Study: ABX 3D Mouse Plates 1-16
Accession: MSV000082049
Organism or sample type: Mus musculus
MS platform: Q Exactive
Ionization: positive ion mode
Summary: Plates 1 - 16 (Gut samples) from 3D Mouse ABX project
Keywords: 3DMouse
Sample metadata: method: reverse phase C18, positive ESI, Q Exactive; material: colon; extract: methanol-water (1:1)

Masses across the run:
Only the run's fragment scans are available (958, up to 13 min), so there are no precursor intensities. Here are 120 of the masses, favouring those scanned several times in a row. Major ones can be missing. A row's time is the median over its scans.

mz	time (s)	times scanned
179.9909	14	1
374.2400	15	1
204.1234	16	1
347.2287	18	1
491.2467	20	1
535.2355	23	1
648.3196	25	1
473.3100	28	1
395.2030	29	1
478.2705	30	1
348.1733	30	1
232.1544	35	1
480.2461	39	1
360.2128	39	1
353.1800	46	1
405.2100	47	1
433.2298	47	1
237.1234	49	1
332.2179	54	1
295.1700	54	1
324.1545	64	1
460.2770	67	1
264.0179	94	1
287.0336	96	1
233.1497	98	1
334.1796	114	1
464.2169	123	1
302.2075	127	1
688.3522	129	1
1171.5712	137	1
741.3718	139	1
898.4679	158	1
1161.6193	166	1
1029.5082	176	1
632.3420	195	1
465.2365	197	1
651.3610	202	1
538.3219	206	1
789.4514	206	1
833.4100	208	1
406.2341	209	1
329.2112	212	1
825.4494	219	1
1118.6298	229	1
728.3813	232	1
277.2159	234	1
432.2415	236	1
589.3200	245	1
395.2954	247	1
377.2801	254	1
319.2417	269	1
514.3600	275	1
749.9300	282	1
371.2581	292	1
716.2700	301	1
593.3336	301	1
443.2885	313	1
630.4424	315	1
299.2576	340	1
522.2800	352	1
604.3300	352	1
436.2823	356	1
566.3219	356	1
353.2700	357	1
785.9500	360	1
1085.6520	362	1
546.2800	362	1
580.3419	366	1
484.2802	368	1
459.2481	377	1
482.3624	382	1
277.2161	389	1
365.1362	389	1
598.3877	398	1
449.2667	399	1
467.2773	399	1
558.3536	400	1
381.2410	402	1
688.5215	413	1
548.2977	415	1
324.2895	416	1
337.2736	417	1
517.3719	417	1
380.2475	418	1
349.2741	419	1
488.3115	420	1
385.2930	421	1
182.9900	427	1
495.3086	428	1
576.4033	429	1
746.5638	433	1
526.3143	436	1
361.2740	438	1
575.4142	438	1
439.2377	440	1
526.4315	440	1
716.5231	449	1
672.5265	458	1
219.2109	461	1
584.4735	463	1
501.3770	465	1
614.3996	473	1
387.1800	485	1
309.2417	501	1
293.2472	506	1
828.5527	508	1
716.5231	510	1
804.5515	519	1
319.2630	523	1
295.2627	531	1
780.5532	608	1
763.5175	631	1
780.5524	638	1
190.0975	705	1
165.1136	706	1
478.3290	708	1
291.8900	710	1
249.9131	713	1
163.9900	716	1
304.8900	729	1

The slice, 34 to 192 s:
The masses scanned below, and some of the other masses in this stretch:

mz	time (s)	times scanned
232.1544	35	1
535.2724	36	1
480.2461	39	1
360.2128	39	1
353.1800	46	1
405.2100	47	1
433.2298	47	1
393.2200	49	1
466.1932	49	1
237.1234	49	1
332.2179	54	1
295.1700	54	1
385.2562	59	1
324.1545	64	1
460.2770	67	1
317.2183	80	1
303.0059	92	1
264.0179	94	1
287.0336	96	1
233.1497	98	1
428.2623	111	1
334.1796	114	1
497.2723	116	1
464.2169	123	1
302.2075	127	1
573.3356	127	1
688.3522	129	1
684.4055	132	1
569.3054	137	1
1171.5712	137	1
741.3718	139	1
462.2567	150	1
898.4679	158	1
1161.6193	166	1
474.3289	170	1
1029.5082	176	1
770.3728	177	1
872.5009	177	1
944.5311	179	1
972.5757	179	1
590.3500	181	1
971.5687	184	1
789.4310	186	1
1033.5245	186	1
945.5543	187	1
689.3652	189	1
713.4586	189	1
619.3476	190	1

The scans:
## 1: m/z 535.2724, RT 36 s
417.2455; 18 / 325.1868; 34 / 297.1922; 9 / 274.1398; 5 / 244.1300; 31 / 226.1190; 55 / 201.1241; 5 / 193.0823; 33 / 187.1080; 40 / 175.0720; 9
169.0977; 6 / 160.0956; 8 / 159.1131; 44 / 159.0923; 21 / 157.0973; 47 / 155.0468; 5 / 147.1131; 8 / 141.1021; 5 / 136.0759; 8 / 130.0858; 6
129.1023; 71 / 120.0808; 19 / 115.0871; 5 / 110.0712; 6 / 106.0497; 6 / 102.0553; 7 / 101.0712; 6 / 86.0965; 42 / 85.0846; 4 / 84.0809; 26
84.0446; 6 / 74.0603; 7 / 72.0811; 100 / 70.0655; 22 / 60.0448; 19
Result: Likely formula C21H38N6O10 ([M+H]+, ion C21H39N6O10+). (p = 0.95).
Peaks:
m/z 60.0448 C2H6NO+
m/z 70.0655 C4H8N+
m/z 72.0811 C4H10N+
m/z 74.0603 C3H8NO+
m/z 84.0446 C4H6NO+
m/z 84.0809 C5H10N+
m/z 86.0965 C5H12N+
m/z 101.0712 C4H9N2O+
m/z 102.0553 C4H8NO2+
m/z 106.0497 C3H8NO3+
m/z 110.0712 C5H8N3+
m/z 115.0871 C5H11N2O+
m/z 120.0808 C8H10N+
m/z 129.1023 C6H13N2O+
m/z 130.0858 C6H12NO2+
m/z 136.0759 C8H10NO+
m/z 141.1021 C7H13N2O+
m/z 147.1131 C6H15N2O2+
m/z 157.0973 C7H13N2O2+
m/z 159.0923 C10H11N2+
m/z 159.1131 C7H15N2O2+
m/z 169.0977 C8H13N2O2+
m/z 187.1080 C8H15N2O3+
m/z 193.0823 C6H13N2O5+
m/z 201.1241 C9H17N2O3+
m/z 226.1190 C10H16N3O3+
m/z 244.1300 C10H18N3O4+
m/z 274.1398 C11H20N3O5+

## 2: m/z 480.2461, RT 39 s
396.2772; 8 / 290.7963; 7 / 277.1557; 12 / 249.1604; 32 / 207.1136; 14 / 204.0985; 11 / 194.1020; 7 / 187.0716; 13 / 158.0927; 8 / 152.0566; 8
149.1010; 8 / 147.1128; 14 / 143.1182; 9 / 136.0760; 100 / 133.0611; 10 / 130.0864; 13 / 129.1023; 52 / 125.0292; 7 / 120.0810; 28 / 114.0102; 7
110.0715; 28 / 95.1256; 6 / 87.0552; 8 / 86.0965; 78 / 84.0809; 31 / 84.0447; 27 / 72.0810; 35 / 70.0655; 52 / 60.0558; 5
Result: Likely formula C22H33N5O7 ([M+H]+, ion C22H34N5O7+). (p = 0.97).
Peaks:
m/z 70.0655 C4H8N+
m/z 72.0810 C4H10N+
m/z 84.0447 C4H6NO+
m/z 84.0809 C5H10N+
m/z 86.0965 C5H12N+
m/z 87.0552 C3H7N2O+
m/z 110.0715 C5H8N3+
m/z 120.0810 C8H10N+
m/z 129.1023 C6H13N2O+
m/z 130.0864 C6H12NO2+
m/z 133.0611 C4H9N2O3+
m/z 136.0760 C8H10NO+
m/z 143.1182 C7H15N2O+
m/z 147.1128 C6H15N2O2+
m/z 152.0566 C5H6N5O+
m/z 158.0927 C6H12N3O2+
m/z 187.0716 C7H11N2O4+
m/z 194.1020 C7H16NO5+
m/z 204.0985 C7H14N3O4+
m/z 207.1136 C11H15N2O2+
m/z 249.1604 C14H21N2O2+
m/z 277.1557 C15H21N2O3+

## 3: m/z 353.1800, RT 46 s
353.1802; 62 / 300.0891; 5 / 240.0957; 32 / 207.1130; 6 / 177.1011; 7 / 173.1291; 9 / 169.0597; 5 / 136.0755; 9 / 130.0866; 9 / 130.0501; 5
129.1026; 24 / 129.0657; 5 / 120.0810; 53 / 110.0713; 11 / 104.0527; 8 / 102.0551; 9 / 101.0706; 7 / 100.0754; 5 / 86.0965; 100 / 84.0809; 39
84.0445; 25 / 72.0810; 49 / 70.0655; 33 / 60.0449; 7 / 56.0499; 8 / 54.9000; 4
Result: Likely formula C14H26N4O5 ([M+Na]+, ion C14H26N4NaO5+). This ion alone may not settle the call. (p = 0.91).
Peaks:
m/z 56.0499 C3H6N+
m/z 60.0449 C2H6NO+
m/z 70.0655 C4H8N+
m/z 72.0810 C4H10N+
m/z 84.0445 C4H6NO+
m/z 84.0809 C5H10N+
m/z 86.0965 C5H12N+
m/z 100.0754 C5H10NO+
m/z 101.0706 C4H9N2O+
m/z 102.0551 C4H8NO2+
m/z 110.0713 C5H8N3+
m/z 120.0810 C8H10N+
m/z 129.0657 C5H9N2O2+
m/z 129.1026 C6H13N2O+
m/z 130.0501 C5H8NO3+
m/z 130.0866 C6H12NO2+
m/z 136.0755 C8H10NO+
m/z 173.1291 C8H17N2O2+
m/z 207.1130 C11H15N2O2+
m/z 240.0957 C8H15N3NaO4+
m/z 353.1802 C14H26N4NaO5+ (precursor)

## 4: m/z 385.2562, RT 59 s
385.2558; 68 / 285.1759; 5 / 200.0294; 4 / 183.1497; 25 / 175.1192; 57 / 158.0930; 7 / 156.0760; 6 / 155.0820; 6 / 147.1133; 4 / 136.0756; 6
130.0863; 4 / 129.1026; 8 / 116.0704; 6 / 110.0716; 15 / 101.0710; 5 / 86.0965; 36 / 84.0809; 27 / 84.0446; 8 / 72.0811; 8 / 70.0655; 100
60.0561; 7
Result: Likely formula C17H32N6O4 ([M+H]+, ion C17H33N6O4+). (p = 0.90).
Peaks:
m/z 70.0655 C4H8N+
m/z 72.0811 C4H10N+
m/z 84.0446 C4H6NO+
m/z 84.0809 C5H10N+
m/z 86.0965 C5H12N+
m/z 101.0710 C4H9N2O+
m/z 110.0716 C5H8N3+
m/z 116.0704 C5H10NO2+
m/z 129.1026 C6H13N2O+
m/z 130.0863 C6H12NO2+
m/z 136.0756 C8H10NO+
m/z 155.0820 C7H11N2O2+
m/z 156.0760 C6H10N3O2+
m/z 158.0930 C6H12N3O2+
m/z 175.1192 C6H15N4O2+
m/z 183.1497 C10H19N2O+
m/z 385.2558 C17H33N6O4+ (precursor)

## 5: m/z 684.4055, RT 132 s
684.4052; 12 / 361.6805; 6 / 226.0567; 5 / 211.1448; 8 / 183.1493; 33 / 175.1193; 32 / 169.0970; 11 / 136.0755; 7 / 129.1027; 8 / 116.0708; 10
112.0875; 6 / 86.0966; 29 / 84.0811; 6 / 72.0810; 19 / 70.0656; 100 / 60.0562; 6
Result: Ion formula C30H54N9O9+; adduct and structure open. (p = 0.93).
Peaks:
m/z 70.0656 C4H8N+
m/z 72.0810 C4H10N+
m/z 84.0811 C5H10N+
m/z 86.0966 C5H12N+
m/z 112.0875 C5H10N3+
m/z 116.0708 C5H10NO2+
m/z 129.1027 C6H13N2O+
m/z 136.0755 C8H10NO+
m/z 169.0970 C8H13N2O2+
m/z 175.1193 C6H15N4O2+
m/z 183.1493 C10H19N2O+
m/z 211.1448 C11H19N2O2+
m/z 684.4052 C30H54N9O9+ (precursor)

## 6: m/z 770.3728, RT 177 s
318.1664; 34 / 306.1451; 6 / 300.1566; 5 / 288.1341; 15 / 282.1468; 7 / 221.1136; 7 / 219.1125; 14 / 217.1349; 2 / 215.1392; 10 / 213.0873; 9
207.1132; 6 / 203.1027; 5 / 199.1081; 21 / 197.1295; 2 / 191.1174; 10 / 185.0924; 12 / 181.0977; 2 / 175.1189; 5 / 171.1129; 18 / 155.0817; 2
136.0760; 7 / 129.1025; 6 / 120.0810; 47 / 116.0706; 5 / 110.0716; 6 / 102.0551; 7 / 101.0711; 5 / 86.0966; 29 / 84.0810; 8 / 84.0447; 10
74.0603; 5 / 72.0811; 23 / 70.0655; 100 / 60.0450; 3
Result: Ion formula probably C37H52N7O11+. (p = 0.89).
Peaks:
m/z 70.0655 C4H8N+
m/z 72.0811 C4H10N+
m/z 74.0603 C3H8NO+
m/z 84.0447 C4H6NO+
m/z 84.0810 C5H10N+
m/z 86.0966 C5H12N+
m/z 101.0711 C4H9N2O+
m/z 102.0551 C4H8NO2+
m/z 110.0716 C5H8N3+
m/z 116.0706 C5H10NO2+
m/z 120.0810 C8H10N+
m/z 129.1025 C6H13N2O+
m/z 136.0760 C8H10NO+
m/z 171.1129 C8H15N2O2+
m/z 175.1189 C6H15N4O2+
m/z 185.0924 C8H13N2O3+
m/z 191.1174 C11H15N2O+
m/z 199.1081 C9H15N2O3+
m/z 203.1027 C8H15N2O4+
m/z 207.1132 C11H15N2O2+
m/z 213.0873 C9H13N2O4+
m/z 215.1392 C10H19N2O3+
m/z 219.1125 C12H15N2O2+
m/z 221.1136 C8H17N2O5+
m/z 282.1468 C14H16N7+
m/z 288.1341 C15H18N3O3+
m/z 306.1451 C15H20N3O4+

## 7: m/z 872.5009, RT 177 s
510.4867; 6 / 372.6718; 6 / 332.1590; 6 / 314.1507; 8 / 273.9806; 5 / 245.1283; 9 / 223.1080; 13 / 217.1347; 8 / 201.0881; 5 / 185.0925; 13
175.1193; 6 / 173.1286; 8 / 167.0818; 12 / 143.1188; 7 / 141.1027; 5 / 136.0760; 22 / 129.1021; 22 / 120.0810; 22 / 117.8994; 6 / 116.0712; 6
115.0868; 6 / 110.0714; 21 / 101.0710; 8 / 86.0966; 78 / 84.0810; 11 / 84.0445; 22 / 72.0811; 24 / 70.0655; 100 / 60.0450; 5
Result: Small ions: 173.1286 C8H17N2O2+, 167.0818 C8H11N2O2+, 141.1027 C7H13N2O+, 136.0760 C8H10NO+, 129.1021 C6H13N2O+, 120.0810 C8H10N+, 116.0712 C5H10NO2+, 115.0868 C5H11N2O+, 110.0714 C5H8N3+, 101.0710 C4H9N2O+, 86.0966 C5H12N+, 84.0810 C5H10N+, 84.0445 C4H6NO+, 72.0811 C4H10N+, 70.0655 C4H8N+. No formula scored well. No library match.

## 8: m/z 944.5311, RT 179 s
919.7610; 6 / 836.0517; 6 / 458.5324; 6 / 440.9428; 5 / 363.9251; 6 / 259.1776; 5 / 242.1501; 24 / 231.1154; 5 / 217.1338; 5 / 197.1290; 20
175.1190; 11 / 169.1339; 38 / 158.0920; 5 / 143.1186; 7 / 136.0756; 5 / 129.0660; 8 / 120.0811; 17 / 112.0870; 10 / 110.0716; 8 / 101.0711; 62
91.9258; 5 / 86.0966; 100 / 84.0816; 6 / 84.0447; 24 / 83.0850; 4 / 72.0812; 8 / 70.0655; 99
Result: Ion formula probably C43H70N13O11+. (p = 0.69).
Peaks:
m/z 70.0655 C4H8N+
m/z 72.0812 C4H10N+
m/z 83.0850 C6H11+
m/z 84.0447 C4H6NO+
m/z 84.0816 C5H10N+
m/z 86.0966 C5H12N+
m/z 101.0711 C4H9N2O+
m/z 110.0716 C5H8N3+
m/z 112.0870 C5H10N3+
m/z 120.0811 C8H10N+
m/z 129.0660 C5H9N2O2+
m/z 136.0756 C8H10NO+
m/z 143.1186 C7H15N2O+
m/z 158.0920 C6H12N3O2+
m/z 169.1339 C9H17N2O+
m/z 175.1190 C6H15N4O2+
m/z 197.1290 C10H17N2O2+
m/z 217.1338 C13H17N2O+
m/z 242.1501 C11H20N3O3+
m/z 259.1776 C11H23N4O3+

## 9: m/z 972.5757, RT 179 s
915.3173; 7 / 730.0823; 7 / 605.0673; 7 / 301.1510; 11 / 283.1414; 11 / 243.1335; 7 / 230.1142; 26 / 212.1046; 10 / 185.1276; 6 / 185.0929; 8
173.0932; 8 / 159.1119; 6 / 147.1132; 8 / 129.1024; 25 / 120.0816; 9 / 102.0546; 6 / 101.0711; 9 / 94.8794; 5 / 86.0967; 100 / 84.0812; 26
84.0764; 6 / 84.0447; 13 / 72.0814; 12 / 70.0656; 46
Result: Small ions: 147.1132 C6H15N2O2+, 129.1024 C6H13N2O+, 120.0816 C8H10N+, 102.0546 C4H8NO2+, 101.0711 C4H9N2O+, 86.0967 C5H12N+, 84.0812 C5H10N+, 84.0447 C4H6NO+, 72.0814 C4H10N+, 70.0656 C4H8N+. No formula scored well. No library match.

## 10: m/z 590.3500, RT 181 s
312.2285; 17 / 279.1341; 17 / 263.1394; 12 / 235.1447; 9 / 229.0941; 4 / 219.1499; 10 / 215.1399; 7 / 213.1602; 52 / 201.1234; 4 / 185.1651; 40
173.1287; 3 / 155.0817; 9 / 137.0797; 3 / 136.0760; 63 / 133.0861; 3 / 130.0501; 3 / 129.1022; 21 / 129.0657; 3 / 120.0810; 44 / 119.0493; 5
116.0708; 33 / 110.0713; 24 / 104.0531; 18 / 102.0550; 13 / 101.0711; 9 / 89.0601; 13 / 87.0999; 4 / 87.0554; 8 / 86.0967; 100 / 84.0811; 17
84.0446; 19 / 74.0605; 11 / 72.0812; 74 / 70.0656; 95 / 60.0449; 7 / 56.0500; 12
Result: Small ions: 155.0817 C7H11N2O2+, 136.0760 C8H10NO+, 129.1022 C6H13N2O+, 120.0810 C8H10N+, 116.0708 C5H10NO2+, 110.0713 C5H8N3+, 102.0550 C4H8NO2+, 101.0711 C4H9N2O+, 89.0601 C4H9O2+, 87.0554 C3H7N2O+, 86.0967 C5H12N+, 84.0811 C5H10N+, 84.0446 C4H6NO+, 74.0605 C3H8NO+, 72.0812 C4H10N+, 70.0656 C4H8N+, 60.0449 C2H6NO+, 56.0500 C3H6N+. No formula scored well. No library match.

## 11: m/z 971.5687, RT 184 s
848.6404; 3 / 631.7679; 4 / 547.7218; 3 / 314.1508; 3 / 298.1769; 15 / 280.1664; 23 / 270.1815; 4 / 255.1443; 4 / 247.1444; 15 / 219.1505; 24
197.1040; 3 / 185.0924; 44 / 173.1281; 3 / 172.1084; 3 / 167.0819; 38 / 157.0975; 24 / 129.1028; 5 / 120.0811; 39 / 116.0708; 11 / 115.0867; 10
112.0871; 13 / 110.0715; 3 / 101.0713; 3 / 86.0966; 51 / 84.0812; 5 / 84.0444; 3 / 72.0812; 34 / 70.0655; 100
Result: Ion formula probably C46H75N12O11+. (p = 0.64).
Peaks:
m/z 70.0655 C4H8N+
m/z 72.0812 C4H10N+
m/z 84.0812 C5H10N+
m/z 86.0966 C5H12N+
m/z 112.0871 C5H10N3+
m/z 115.0867 C5H11N2O+
m/z 116.0708 C5H10NO2+
m/z 120.0811 C8H10N+
m/z 129.1028 C6H13N2O+
m/z 157.0975 C7H13N2O2+
m/z 167.0819 C8H11N2O2+
m/z 185.0924 C8H13N2O3+
m/z 247.1444 C14H19N2O2+
m/z 255.1443 C10H23O7+
m/z 270.1815 C13H24N3O3+
m/z 280.1664 C14H22N3O3+

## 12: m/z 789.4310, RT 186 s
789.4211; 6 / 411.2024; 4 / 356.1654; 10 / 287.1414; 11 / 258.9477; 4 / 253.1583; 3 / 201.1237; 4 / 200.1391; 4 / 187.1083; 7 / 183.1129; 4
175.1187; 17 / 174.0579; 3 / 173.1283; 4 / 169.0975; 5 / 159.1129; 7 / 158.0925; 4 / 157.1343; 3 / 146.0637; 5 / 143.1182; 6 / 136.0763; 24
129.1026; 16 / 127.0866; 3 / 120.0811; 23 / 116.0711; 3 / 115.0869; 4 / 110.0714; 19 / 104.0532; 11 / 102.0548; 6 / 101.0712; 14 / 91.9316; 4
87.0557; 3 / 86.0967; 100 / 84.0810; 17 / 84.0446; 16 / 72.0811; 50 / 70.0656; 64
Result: Ion formula probably C33H61N10O10S+. A better scan would help confirm this. (p = 0.69).
Peaks:
m/z 70.0656 C4H8N+
m/z 72.0811 C4H10N+
m/z 84.0446 C4H6NO+
m/z 84.0810 C5H10N+
m/z 86.0967 C5H12N+
m/z 101.0712 C4H9N2O+
m/z 102.0548 C4H8NO2+
m/z 104.0532 C4H10NS+
m/z 110.0714 C5H8N3+
m/z 120.0811 C8H10N+
m/z 129.1026 C6H13N2O+
m/z 136.0763 C8H10NO+
m/z 143.1182 C7H15N2O+
m/z 146.0637 C6H12NOS+
m/z 158.0925 C6H12N3O2+
m/z 159.1129 C7H15N2O2+
m/z 173.1283 C8H17N2O2+
m/z 175.1187 C6H15N4O2+
m/z 187.1083 C8H15N2O3+
m/z 201.1237 C9H17N2O3+
m/z 789.4211 C33H61N10O10S+ (precursor)

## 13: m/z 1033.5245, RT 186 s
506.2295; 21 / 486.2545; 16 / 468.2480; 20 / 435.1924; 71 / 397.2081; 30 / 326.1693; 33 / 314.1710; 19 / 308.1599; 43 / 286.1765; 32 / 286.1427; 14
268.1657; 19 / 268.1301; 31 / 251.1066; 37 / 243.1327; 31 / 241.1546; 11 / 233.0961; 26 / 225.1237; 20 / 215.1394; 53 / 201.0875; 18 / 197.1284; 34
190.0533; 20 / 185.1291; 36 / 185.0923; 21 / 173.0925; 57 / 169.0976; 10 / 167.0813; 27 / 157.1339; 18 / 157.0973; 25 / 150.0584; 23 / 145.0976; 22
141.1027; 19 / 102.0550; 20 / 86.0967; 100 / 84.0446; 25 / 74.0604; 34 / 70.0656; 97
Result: Small ions: 173.0925 C7H13N2O3+, 169.0976 C8H13N2O2+, 157.1339 C8H17N2O+, 157.0973 C7H13N2O2+, 145.0976 C6H13N2O2+, 141.1027 C7H13N2O+, 102.0550 C4H8NO2+, 86.0967 C5H12N+, 84.0446 C4H6NO+, 74.0604 C3H8NO+, 70.0656 C4H8N+. No formula scored well. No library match.

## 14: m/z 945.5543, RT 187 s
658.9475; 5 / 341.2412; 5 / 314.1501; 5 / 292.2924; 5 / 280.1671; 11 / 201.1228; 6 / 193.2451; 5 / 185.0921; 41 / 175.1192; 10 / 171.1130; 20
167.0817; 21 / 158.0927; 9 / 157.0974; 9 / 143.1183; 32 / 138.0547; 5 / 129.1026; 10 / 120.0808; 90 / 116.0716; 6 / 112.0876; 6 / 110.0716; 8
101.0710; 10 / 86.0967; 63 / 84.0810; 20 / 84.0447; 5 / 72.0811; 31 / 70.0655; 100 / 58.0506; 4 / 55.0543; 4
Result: Likely formula C44H72N12O11 ([M+H]+, ion C44H73N12O11+). (p = 0.79).
Peaks:
m/z 70.0655 C4H8N+
m/z 72.0811 C4H10N+
m/z 84.0447 C4H6NO+
m/z 84.0810 C5H10N+
m/z 86.0967 C5H12N+
m/z 101.0710 C4H9N2O+
m/z 110.0716 C5H8N3+
m/z 112.0876 C5H10N3+
m/z 116.0716 C5H10NO2+
m/z 120.0808 C8H10N+
m/z 129.1026 C6H13N2O+
m/z 138.0547 C7H8NO2+
m/z 143.1183 C7H15N2O+
m/z 157.0974 C7H13N2O2+
m/z 158.0927 C6H12N3O2+
m/z 167.0817 C8H11N2O2+
m/z 171.1130 C8H15N2O2+
m/z 175.1192 C6H15N4O2+
m/z 185.0921 C8H13N2O3+
m/z 201.1228 C9H17N2O3+
m/z 280.1671 C16H24O4+•
m/z 292.2924 C11H34N9+
m/z 314.1501 C17H20N3O3+

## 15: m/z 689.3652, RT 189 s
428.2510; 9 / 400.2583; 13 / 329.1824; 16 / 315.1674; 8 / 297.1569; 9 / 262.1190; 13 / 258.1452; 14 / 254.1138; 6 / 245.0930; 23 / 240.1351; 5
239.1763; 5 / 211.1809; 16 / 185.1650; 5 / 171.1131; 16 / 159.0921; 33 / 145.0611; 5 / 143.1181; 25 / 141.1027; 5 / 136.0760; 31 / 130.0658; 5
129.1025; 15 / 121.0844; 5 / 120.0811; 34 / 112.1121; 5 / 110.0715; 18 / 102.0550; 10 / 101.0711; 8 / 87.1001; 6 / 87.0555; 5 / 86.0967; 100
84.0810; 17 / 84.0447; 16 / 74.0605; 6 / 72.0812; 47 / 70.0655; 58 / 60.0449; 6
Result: Ion formula probably C32H49N8O9+. (p = 0.59).
Peaks:
m/z 60.0449 C2H6NO+
m/z 70.0655 C4H8N+
m/z 72.0812 C4H10N+
m/z 74.0605 C3H8NO+
m/z 84.0447 C4H6NO+
m/z 84.0810 C5H10N+
m/z 86.0967 C5H12N+
m/z 87.0555 C3H7N2O+
m/z 101.0711 C4H9N2O+
m/z 102.0550 C4H8NO2+
m/z 110.0715 C5H8N3+
m/z 112.1121 C7H14N+
m/z 120.0811 C8H10N+
m/z 129.1025 C6H13N2O+
m/z 130.0658 C9H8N+
m/z 136.0760 C8H10NO+
m/z 141.1027 C7H13N2O+
m/z 143.1181 C7H15N2O+
m/z 145.0611 C5H9N2O3+
m/z 159.0921 C10H11N2+
m/z 171.1131 C8H15N2O2+
m/z 185.1650 C10H21N2O+
m/z 211.1809 C12H23N2O+
m/z 239.1763 C13H23N2O2+
m/z 240.1351 C11H18N3O3+
m/z 245.0930 C13H13N2O3+
m/z 254.1138 C11H16N3O4+
m/z 258.1452 C11H20N3O4+
m/z 262.1190 C13H16N3O3+
m/z 428.2510 C19H34N5O6+

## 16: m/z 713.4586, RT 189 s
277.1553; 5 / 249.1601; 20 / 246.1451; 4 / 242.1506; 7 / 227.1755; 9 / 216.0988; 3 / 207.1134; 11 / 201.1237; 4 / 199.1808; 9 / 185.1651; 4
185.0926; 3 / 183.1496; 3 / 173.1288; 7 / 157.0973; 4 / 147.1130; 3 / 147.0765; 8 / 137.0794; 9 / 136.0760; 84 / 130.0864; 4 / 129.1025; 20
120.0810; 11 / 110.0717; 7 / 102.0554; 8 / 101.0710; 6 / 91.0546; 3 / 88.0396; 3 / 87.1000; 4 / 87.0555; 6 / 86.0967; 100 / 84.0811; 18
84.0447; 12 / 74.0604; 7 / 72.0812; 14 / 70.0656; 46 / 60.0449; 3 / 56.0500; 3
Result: Ion formula probably C33H61N8O9+. (p = 0.69).
Peaks:
m/z 70.0656 C4H8N+
m/z 72.0812 C4H10N+
m/z 74.0604 C3H8NO+
m/z 84.0447 C4H6NO+
m/z 84.0811 C5H10N+
m/z 86.0967 C5H12N+
m/z 87.0555 C3H7N2O+
m/z 101.0710 C4H9N2O+
m/z 102.0554 C4H8NO2+
m/z 110.0717 C5H8N3+
m/z 120.0810 C8H10N+
m/z 129.1025 C6H13N2O+
m/z 130.0864 C6H12NO2+
m/z 136.0760 C8H10NO+
m/z 147.0765 C5H11N2O3+
m/z 173.1288 C8H17N2O2+
m/z 185.1651 C10H21N2O+
m/z 199.1808 C11H23N2O+
m/z 201.1237 C9H17N2O3+
m/z 207.1134 C11H15N2O2+
m/z 227.1755 C12H23N2O2+
m/z 242.1506 C11H20N3O3+
m/z 249.1601 C14H21N2O2+
m/z 277.1553 C15H21N2O3+

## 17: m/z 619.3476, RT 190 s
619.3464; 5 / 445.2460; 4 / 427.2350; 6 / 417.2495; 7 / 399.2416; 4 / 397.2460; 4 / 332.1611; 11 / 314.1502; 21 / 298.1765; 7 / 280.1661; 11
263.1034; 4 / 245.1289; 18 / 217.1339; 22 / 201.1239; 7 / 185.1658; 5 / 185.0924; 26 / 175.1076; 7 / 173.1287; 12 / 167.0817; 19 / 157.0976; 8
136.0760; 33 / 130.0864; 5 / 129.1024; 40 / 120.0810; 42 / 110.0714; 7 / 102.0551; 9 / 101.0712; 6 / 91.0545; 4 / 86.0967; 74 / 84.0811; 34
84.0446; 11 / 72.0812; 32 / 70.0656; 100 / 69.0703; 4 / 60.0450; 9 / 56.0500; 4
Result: Likely formula C30H46N6O8 ([M+H]+, ion C30H47N6O8+). (p = 0.75).
Possible structures for C30H46N6O8 [M+H]+ (probability):
CC(C)CC(NC(=O)C(CO)NC(=O)C1CCCN1C(=O)C(N)Cc1ccccc1)C(=O)NC(C(=O)NCC(=O)O)C(C)C (in silico), p=0.10
CCC(C)C(NC(=O)C(CO)NC(=O)C1CCCN1C(=O)C(N)Cc1ccccc1)C(=O)NC(C(=O)NCC(=O)O)C(C)C (in silico), p=0.03
none of these, p=0.87
Peaks:
m/z 60.0450 C2H6NO+
m/z 70.0656 C4H8N+
m/z 72.0812 C4H10N+
m/z 84.0446 C4H6NO+
m/z 84.0811 C5H10N+
m/z 86.0967 C5H12N+
m/z 101.0712 C4H9N2O+
m/z 102.0551 C4H8NO2+
m/z 110.0714 C5H8N3+
m/z 120.0810 C8H10N+
m/z 129.1024 C6H13N2O+
m/z 130.0864 C6H12NO2+
m/z 136.0760 C8H10NO+
m/z 157.0976 C7H13N2O2+
m/z 167.0817 C8H11N2O2+
m/z 173.1287 C8H17N2O2+
m/z 175.1076 C7H15N2O3+
m/z 185.0924 C8H13N2O3+
m/z 185.1658 C10H21N2O+
m/z 201.1239 C9H17N2O3+
m/z 217.1339 C13H17N2O+
m/z 245.1289 C14H17N2O2+
m/z 280.1661 C14H22N3O3+
m/z 298.1765 C14H24N3O4+
m/z 314.1502 C17H20N3O3+
m/z 332.1611 C17H22N3O4+
m/z 427.2350 C23H31N4O4+
m/z 445.2460 C23H33N4O5+
m/z 619.3464 C30H47N6O8+ (precursor)

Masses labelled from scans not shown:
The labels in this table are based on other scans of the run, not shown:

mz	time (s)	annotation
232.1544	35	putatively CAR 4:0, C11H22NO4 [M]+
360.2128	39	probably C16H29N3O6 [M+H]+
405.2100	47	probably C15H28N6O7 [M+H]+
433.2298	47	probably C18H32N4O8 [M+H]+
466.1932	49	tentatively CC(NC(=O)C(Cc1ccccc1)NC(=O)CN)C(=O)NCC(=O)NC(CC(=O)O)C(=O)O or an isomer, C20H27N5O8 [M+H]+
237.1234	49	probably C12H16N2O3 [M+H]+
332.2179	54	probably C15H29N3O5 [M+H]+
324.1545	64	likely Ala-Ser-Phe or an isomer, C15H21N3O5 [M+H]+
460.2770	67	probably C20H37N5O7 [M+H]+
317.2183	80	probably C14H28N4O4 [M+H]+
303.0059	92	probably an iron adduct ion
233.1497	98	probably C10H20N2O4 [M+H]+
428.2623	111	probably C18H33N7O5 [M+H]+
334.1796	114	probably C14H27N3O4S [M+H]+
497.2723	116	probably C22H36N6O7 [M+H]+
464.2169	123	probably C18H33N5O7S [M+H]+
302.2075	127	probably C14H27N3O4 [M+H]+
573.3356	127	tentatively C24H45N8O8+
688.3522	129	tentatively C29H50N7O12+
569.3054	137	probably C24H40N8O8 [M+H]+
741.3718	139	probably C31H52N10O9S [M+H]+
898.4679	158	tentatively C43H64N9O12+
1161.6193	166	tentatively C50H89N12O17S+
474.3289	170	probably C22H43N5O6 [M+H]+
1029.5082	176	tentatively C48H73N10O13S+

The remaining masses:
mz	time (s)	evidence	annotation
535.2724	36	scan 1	probably C21H38N6O10 [M+H]+
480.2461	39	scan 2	probably C22H33N5O7 [M+H]+
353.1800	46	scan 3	probably C14H26N4O5 [M+Na]+
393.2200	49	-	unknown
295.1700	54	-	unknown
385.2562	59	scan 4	probably C17H32N6O4 [M+H]+
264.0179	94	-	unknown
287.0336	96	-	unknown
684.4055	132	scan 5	C30H54N9O9+
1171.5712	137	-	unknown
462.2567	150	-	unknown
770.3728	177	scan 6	tentatively C37H52N7O11+
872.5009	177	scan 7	unknown
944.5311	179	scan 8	tentatively C43H70N13O11+
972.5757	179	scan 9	unknown
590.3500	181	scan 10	unknown
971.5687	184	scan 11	tentatively C46H75N12O11+
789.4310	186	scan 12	tentatively C33H61N10O10S+
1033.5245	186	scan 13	unknown
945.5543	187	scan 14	probably C44H72N12O11 [M+H]+
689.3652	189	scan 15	tentatively C32H49N8O9+
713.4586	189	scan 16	tentatively C33H61N8O9+
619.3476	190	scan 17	probably C30H46N6O8 [M+H]+